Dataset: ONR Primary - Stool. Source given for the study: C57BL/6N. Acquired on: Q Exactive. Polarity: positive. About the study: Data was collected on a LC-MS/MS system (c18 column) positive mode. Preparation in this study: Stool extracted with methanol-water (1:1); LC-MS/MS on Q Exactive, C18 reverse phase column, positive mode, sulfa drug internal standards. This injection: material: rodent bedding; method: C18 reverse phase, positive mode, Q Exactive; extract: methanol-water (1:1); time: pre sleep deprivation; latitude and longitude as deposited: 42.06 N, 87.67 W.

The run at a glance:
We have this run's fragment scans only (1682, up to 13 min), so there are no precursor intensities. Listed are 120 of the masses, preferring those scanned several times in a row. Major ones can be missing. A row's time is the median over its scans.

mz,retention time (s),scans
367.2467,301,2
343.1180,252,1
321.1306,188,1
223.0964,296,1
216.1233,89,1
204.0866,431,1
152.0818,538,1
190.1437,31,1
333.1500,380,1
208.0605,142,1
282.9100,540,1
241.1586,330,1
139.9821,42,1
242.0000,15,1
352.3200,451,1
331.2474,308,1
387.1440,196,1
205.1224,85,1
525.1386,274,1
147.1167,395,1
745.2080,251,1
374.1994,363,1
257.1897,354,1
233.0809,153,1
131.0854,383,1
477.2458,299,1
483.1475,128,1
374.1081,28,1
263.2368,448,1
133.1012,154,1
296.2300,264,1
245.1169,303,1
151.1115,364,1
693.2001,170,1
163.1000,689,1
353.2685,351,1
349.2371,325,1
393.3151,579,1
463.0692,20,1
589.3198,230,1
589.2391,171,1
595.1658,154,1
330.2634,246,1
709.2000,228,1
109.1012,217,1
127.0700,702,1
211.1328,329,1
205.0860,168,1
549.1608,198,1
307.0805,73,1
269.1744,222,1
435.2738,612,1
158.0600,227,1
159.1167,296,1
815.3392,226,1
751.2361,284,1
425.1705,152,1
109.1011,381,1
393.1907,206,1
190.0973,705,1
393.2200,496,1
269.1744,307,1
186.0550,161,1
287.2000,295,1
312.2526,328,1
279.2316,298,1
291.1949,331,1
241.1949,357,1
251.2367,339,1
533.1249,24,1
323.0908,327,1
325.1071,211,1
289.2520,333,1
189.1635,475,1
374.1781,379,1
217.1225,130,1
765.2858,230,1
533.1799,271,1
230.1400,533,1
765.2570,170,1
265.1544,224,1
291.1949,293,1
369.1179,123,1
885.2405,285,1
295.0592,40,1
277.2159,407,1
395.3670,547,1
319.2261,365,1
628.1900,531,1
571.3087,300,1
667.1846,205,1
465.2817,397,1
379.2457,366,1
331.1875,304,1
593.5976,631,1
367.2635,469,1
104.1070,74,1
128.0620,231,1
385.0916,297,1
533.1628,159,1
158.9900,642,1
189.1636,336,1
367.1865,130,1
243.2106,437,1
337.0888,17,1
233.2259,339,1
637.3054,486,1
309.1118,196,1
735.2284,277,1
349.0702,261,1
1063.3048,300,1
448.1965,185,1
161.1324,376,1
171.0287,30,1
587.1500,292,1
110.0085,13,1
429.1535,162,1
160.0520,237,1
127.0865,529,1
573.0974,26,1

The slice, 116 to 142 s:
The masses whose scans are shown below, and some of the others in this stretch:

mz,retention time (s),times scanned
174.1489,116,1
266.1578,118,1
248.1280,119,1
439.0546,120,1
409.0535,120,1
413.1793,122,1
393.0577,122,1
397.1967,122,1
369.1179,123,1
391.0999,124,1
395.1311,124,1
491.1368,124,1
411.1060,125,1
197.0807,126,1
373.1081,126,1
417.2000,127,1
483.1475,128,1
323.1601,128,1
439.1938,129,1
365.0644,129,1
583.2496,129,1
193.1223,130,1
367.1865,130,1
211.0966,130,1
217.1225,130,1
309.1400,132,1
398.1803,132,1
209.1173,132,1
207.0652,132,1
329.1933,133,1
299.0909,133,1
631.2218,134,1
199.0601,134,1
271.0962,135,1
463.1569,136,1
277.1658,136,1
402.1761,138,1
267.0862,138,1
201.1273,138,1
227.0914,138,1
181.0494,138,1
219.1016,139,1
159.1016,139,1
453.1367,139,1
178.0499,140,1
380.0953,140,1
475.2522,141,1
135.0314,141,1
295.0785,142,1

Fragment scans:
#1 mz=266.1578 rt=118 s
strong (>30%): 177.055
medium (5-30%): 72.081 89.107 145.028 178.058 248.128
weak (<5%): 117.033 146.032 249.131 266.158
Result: [M+H]+ of C14H20N2O3, probably Feruloylputrescine, COc1cc(C=CC(=O)NCCCCN)ccc1O. Estimated probability 0.86. Class: Cinnamic acids and derivatives. The selected precursor is its M+1 isotope peak.

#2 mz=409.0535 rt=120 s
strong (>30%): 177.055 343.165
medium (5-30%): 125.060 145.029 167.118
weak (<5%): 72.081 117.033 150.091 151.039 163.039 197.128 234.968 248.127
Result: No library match. No formula scored well. Fragments with one fitting formula: 167.118 C9H15N2O+, 125.060 C7H9O2+.

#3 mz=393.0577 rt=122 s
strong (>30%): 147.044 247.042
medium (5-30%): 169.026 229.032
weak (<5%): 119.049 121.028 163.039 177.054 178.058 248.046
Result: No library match. Candidate ion formulas, none certain: C19H14NaO8+, score 0.88. If right, neutral C19H14O8, [M+Na]+. If C19H14NaO8+: peaks explained: 177.054 C10H9O3+, 169.026 C9H6NaO2+, 147.044 C9H7O2+.

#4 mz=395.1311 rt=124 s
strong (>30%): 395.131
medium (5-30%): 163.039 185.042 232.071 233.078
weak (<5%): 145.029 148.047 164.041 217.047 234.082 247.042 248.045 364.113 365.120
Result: Putatively Syringin (C17H24O9, [M+Na]+): O(c1c(OC)cc(C=CCO)cc1OC)C1OC(CO)C(O)C(O)C1O A positional isomer or stereoisomer could give the same spectrum. Compound class: Organic oxygen compounds / Organooxygen compounds.
Annotated peaks: 185.042 C6H10NaO5+; 217.047 C10H10NaO4+; 232.071 C11H13NaO4+•; 233.078 C11H14NaO4+; 364.113 C16H21NaO8+•; 395.131 C17H24NaO9+ precursor

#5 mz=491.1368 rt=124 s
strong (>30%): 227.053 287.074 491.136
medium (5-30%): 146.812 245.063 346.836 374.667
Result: Ion C18H28NaO14+, likely [M+Na]+ of C18H28O14; structure open. Estimated probability 0.99.
Structure candidates for C18H28O14 [M+Na]+, most likely first: 0.06 CC(=O)OCC1OC(OC2(CO)OC(COC(C)=O)C(OC(C)=O)C2O)C(O)C(O)C1O; 0.04 CC(=O)OCC1OC(OC2(COC(C)=O)OC(CO)C(O)C2O)C(O)C(OC(C)=O)C1O; 0.03 CC(=O)OCC1OC(CO)(OC2OC(CO)C(O)C(OC(C)=O)C2O)C(O)C1OC(C)=O; 0.87 something else
Annotated peaks: 227.053 C8H12NaO6+; 245.063 C8H14NaO7+; 287.074 C10H16NaO8+; 491.136 C18H28NaO14+ precursor

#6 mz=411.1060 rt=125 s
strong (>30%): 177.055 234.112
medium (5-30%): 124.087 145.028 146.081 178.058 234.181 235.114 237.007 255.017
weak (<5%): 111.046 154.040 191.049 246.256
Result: Appears at about the same time as scan 4, and the two masses fit one molecule, C17H24O9, as [M+Na]+ there and [M+K]+ here. From this scan alone: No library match. No formula scored well. Fragments with one fitting formula: 146.081 C6H12NO3+, 124.087 C6H10N3+.

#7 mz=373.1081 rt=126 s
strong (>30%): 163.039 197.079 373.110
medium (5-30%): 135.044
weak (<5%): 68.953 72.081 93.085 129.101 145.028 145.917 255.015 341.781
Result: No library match. No formula scored well. Fragments with one fitting formula: 72.081 C4H10N+.

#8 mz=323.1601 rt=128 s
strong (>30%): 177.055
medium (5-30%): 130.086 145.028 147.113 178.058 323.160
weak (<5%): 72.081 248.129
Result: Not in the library, but it fragments like Feruloylputrescine (COc1cc(C=CC(=O)NCCCCN)ccc1O) offset by +58.0055 = +C2H2O2. So [M+H]+ of C16H22N2O5. The link is tentative.
Annotated peaks: 72.081 C4H10N+; 130.086 C6H12NO2+; 145.028 C9H5O2+; 147.113 C6H15N2O2+; 177.055 C10H9O3+; 248.129 C14H18NO3+ loss of C2H5NO2; 323.160 C16H23N2O5+ precursor

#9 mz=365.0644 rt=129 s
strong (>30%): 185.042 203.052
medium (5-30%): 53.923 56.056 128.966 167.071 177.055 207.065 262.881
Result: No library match. Candidate ion formulas, none certain: C18H14NaO7+, score 0.16. Fragments with one fitting formula: 167.071 C9H11O3+.

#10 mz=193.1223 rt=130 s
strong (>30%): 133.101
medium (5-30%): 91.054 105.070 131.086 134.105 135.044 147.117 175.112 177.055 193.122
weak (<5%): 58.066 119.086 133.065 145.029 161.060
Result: Composition C12H17O2+; not identified further. Estimated probability 1.00.
Annotated peaks: 91.054 C7H7+; 105.070 C8H9+ loss of C4H8O2; 131.086 C10H11+ loss of C2H6O2; 133.101 C10H13+ loss of C2H4O2; 135.044 C8H7O2+ loss of C4H10; 147.117 C11H15+ loss of CH2O2; 175.112 C12H15O+ loss of H2O; 193.122 C12H17O2+ precursor

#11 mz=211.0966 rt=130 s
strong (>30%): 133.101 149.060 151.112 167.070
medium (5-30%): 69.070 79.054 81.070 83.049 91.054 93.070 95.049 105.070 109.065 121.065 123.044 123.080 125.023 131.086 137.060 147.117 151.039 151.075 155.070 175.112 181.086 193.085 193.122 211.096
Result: Composition C11H15O4+; not identified further. Estimated probability 0.99.
Annotated peaks: 69.070 C5H9+; 79.054 C6H7+; 81.070 C6H9+; 83.049 C5H7O+; 91.054 C7H7+; 93.070 C7H9+; 95.049 C6H7O+; 105.070 C8H9+; 109.065 C7H9O+; 121.065 C8H9O+ loss of C3H6O3; 123.044 C7H7O2+ loss of C4H8O2; 123.080 C8H11O+ loss of C3H4O3; 125.023 C6H5O3+ loss of C5H10O; 131.086 C10H11+ loss of CH4O4; 133.101 C10H13+ loss of CH2O4; 137.060 C8H9O2+ loss of C3H6O2; 149.060 C9H9O2+ loss of C2H6O2; 151.039 C8H7O3+ loss of C3H8O; 151.075 C9H11O2+ loss of C2H4O2; 155.070 C8H11O3+ loss of C3H4O; 167.070 C9H11O3+ loss of C2H4O; 181.086 C10H13O3+ loss of CH2O; 193.085 C11H13O3+ loss of H2O; 211.096 C11H15O4+ precursor

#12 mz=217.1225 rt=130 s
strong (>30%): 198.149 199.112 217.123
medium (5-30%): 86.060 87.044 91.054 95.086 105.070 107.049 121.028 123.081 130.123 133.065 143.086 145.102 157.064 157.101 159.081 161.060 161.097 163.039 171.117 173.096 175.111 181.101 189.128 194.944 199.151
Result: Best ion formula, uncertain: C14H17O2+. Estimated probability 0.87.
Structure candidates for C14H16O2 [M+H]+, most likely first: 0.39 Acylfulvene, CC1=CC2=C(C)C3(CC3)C(C)(O)C(=O)C2=C1; 0.07 C=C(C)C1Cc2c(C=O)cccc2CC1O; 0.54 something else
Annotated peaks: 87.044 C4H7O2+; 91.054 C7H7+; 95.086 C7H11+; 105.070 C8H9+; 107.049 C7H7O+; 121.028 C7H5O2+ loss of C7H12; 123.081 C8H11O+ loss of C6H6O; 133.065 C9H9O+ loss of C5H8O; 143.086 C11H11+ loss of C3H6O2; 145.102 C11H13+ loss of C3H4O2; 157.064 C11H9O+ loss of C3H8O; 157.101 C12H13+ loss of C2H4O2; 159.081 C11H11O+ loss of C3H6O; 161.060 C10H9O2+ loss of C4H8; 161.097 C11H13O+ loss of C3H4O; 171.117 C13H15+ loss of CH2O2; 173.096 C12H13O+ loss of C2H4O; 175.111 C12H15O+ loss of C2H2O; 181.101 C14H13+ loss of 2 H2O; 189.128 C13H17O+ loss of CO; 199.112 C14H15O+ loss of H2O; 217.123 C14H17O2+ precursor

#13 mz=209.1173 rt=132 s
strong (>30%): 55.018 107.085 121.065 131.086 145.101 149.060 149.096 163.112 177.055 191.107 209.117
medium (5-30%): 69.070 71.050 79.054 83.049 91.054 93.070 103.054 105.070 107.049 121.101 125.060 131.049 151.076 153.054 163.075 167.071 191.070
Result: Composition C12H17O3+; not identified further. Estimated probability 1.00.
Annotated peaks: 55.018 C3H3O+; 69.070 C5H9+; 71.050 C4H7O+; 79.054 C6H7+; 83.049 C5H7O+; 91.054 C7H7+; 93.070 C7H9+; 103.054 C8H7+; 105.070 C8H9+; 107.049 C7H7O+; 107.085 C8H11+; 121.065 C8H9O+ loss of C4H8O2; 121.101 C9H13+ loss of C3H4O3; 125.060 C7H9O2+ loss of C5H8O; 131.049 C9H7O+; 131.086 C10H11+ loss of C2H6O3; 145.101 C11H13+ loss of CH2O2 + H2O; 149.060 C9H9O2+ loss of C3H8O; 149.096 C10H13O+ loss of C2H4O2; 151.076 C9H11O2+ loss of C3H6O; 153.054 C8H9O3+ loss of C4H8; 163.075 C10H11O2+ loss of C2H6O; 163.112 C11H15O+ loss of CH2O2; 167.071 C9H11O3+ loss of C3H6; 191.107 C12H15O2+ loss of H2O; 209.117 C12H17O3+ precursor

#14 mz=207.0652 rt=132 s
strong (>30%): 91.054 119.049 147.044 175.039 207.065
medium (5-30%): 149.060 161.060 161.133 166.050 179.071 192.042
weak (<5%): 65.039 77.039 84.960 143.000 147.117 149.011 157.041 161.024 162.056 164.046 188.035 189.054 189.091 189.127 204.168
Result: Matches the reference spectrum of Sinapic acid. Formula C11H12O5, ion [M+H-H2O]+, structure COc1cc(C=CC(=O)O)cc(OC)c1O. Compound class: Phenylpropanoids and polyketides > Cinnamic acids and derivatives.
Annotated peaks: 77.039 C6H5+ phenyl; 91.054 C7H7+ benzyl/tropylium; 119.049 C8H7O+ loss of C3H4O3; 147.044 C9H7O2+ coumaroyl acylium; 175.039 C10H7O3+ loss of CH4O; 179.071 C10H11O3+ loss of CO; 192.042 C10H8O4+•; 207.065 C11H11O4+ precursor

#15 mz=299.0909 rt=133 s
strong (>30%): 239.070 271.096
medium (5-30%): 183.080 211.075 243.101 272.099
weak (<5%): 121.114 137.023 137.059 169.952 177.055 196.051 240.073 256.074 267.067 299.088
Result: Composition C17H15O5+; not identified further. Estimated probability 1.00.
Annotated peaks: 183.080 C13H11O+; 211.075 C14H11O2+ loss of C3H4O3; 239.070 C15H11O3+ loss of C2H4O2; 243.101 C15H15O3+ loss of C2O2; 271.096 C16H15O4+ loss of CO

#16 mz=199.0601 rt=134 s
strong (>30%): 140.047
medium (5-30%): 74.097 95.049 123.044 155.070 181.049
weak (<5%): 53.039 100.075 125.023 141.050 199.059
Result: [M+H]+, C9H10O5, COc1cc(C(=O)O)cc(OC)c1O, Syringic acid [level 2]. Compound class: Benzenoids / Benzene and substituted derivatives.
Annotated peaks: 53.039 C4H5+; 95.049 C6H7O+; 123.044 C7H7O2+ loss of C2H4O3; 125.023 C6H5O3+ loss of C3H6O2; 140.047 C7H8O3+•; 155.070 C8H11O3+ loss of CO2; 181.049 C9H9O4+ loss of H2O; 199.059 C9H11O5+ precursor

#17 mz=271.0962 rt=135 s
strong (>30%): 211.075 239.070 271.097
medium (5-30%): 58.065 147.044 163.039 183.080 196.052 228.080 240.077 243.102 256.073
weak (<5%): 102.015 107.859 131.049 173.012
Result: Composition C16H15O4+; not identified further. Estimated probability 1.00.
Annotated peaks: 131.049 C9H7O+; 147.044 C9H7O2+; 163.039 C9H7O3+; 183.080 C13H11O+ loss of C3H4O3; 211.075 C14H11O2+ loss of C2H4O2; 239.070 C15H11O3+ loss of CH4O; 243.102 C15H15O3+ loss of CO; 256.073 C15H12O4+•; 271.097 C16H15O4+ precursor

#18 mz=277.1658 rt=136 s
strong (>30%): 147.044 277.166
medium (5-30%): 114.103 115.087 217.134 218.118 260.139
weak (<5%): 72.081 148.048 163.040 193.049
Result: [M+H]+ of C14H20N4O2. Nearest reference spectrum Coumaroyl agmatine, NC(N)=NCCCCNC(=O)C=Cc1ccc(O)cc1; the fit is partial, so an isomer is as likely. (Cinnamic acids and derivatives).
Annotated peaks: 72.081 C4H10N+; 114.103 C5H12N3+; 115.087 C5H11N2O+; 147.044 C9H7O2+; 218.118 C13H16NO2+ loss of CH5N3; 260.139 C14H18N3O2+ loss of NH3; 277.166 C14H21N4O2+ precursor

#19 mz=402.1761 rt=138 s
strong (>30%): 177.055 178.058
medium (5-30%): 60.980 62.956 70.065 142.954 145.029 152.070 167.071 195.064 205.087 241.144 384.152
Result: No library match. No formula scored well. Fragments with one fitting formula: 152.070 C8H10NO2+, 70.065 C4H8N+.

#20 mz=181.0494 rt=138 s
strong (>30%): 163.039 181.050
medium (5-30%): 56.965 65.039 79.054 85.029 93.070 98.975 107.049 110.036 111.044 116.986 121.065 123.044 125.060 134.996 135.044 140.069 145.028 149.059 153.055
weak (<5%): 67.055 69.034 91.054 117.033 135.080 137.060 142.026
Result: Composition C9H9O4+; not identified further. Estimated probability 1.00.
Annotated peaks: 65.039 C5H5+; 79.054 C6H7+; 85.029 C4H5O2+ loss of C5H4O2; 91.054 C7H7+ loss of C2H2O4; 93.070 C7H9+ loss of C2O4; 107.049 C7H7O+ loss of C2H2O3; 111.044 C6H7O2+ loss of C3H2O2; 123.044 C7H7O2+ loss of C2H2O2; 125.060 C7H9O2+ loss of C2O2; 135.044 C8H7O2+ loss of CH2O2; 145.028 C9H5O2+ loss of 2 H2O; 153.055 C8H9O3+ loss of CO; 163.039 C9H7O3+ loss of H2O; 181.050 C9H9O4+ precursor

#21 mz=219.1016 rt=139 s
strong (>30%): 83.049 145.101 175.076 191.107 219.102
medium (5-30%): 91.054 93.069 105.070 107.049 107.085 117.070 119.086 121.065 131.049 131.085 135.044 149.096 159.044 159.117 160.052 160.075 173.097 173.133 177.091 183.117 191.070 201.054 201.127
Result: Composition C13H15O3+; not identified further. Estimated probability 0.99.
Annotated peaks: 83.049 C5H7O+; 91.054 C7H7+; 93.069 C7H9+; 105.070 C8H9+; 107.049 C7H7O+; 107.085 C8H11+; 117.070 C9H9+; 119.086 C9H11+; 121.065 C8H9O+ loss of C5H6O2; 131.049 C9H7O+ loss of C4H8O2; 131.085 C10H11+ loss of C3H4O3; 135.044 C8H7O2+ loss of C5H8O; 145.101 C11H13+ loss of C2H2O3; 149.096 C10H13O+ loss of C3H2O2; 159.044 C10H7O2+ loss of C3H8O; 160.052 C10H8O2+•; 173.097 C12H13O+ loss of CH2O2; 175.076 C11H11O2+ loss of C2H4O; 177.091 C11H13O2+ loss of C2H2O; 191.070 C11H11O3+ loss of C2H4; 191.107 C12H15O2+ loss of CO; 219.102 C13H15O3+ precursor

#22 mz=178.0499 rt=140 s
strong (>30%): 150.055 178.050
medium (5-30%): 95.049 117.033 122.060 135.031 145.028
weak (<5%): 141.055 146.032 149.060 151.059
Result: Composition C9H8NO3+; not identified further. Estimated probability 1.00.
Annotated peaks: 95.049 C6H7O+ loss of C3HNO2; 117.033 C8H5O+ loss of CH3NO2; 122.060 C7H8NO+ loss of C2O2; 150.055 C8H8NO2+ loss of CO; 178.050 C9H8NO3+ precursor

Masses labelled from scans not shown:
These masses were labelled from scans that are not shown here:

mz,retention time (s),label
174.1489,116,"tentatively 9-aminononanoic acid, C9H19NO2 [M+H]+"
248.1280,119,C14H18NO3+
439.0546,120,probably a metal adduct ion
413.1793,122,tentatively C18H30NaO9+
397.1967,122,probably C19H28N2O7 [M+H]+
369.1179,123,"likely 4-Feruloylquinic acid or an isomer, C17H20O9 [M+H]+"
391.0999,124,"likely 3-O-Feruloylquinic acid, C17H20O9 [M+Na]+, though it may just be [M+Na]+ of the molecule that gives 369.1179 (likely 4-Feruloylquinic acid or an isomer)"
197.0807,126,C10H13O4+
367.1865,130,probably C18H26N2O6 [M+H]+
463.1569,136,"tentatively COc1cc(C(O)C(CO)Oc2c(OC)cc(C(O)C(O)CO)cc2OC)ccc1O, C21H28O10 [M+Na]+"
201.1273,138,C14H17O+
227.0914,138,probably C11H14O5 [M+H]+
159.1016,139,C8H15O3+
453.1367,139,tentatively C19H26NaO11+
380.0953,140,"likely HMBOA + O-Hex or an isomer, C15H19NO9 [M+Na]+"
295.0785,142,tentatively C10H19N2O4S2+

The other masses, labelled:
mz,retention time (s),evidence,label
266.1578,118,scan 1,perhaps an isotope peak of C14H21N2O3+
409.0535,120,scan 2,unlabelled
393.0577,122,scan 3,unlabelled
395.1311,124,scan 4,"putatively Syringin or an isomer, C17H24O9 [M+Na]+"
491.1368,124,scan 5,probably C18H28O14 [M+Na]+
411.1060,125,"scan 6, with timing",probably [M+K]+ of the molecule that gives 395.1311 (putatively Syringin or an isomer)
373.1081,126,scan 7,unlabelled
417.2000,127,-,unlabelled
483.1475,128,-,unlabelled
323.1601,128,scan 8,probably C16H22N2O5 [M+H]+
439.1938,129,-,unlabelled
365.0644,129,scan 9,unlabelled
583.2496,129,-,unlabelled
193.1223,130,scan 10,C12H17O2+
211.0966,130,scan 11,C11H15O4+
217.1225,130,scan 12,tentatively C14H17O2+
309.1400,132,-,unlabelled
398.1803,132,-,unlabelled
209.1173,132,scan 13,C12H17O3+
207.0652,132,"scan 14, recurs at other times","putatively Sinapic acid, C11H12O5 [M+H-H2O]+ (perhaps background, or a peak's tail)"
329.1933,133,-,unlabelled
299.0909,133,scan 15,C17H15O5+
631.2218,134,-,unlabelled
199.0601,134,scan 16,"putatively Syringic acid, C9H10O5 [M+H]+"
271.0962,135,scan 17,C16H15O4+
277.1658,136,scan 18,"tentatively Coumaroyl agmatine or an isomer, C14H20N4O2 [M+H]+"
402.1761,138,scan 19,unlabelled
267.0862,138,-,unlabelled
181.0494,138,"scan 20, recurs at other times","C9H9O4+ (perhaps background, or a peak's tail)"
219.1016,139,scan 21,C13H15O3+
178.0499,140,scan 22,C9H8NO3+
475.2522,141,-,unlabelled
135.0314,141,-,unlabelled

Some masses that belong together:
- At 124 s, 2 masses probably come from one molecule, putatively Syringin or an isomer (C17H24O9): 395.1311 [M+Na]+ and 411.1060 [M+K]+.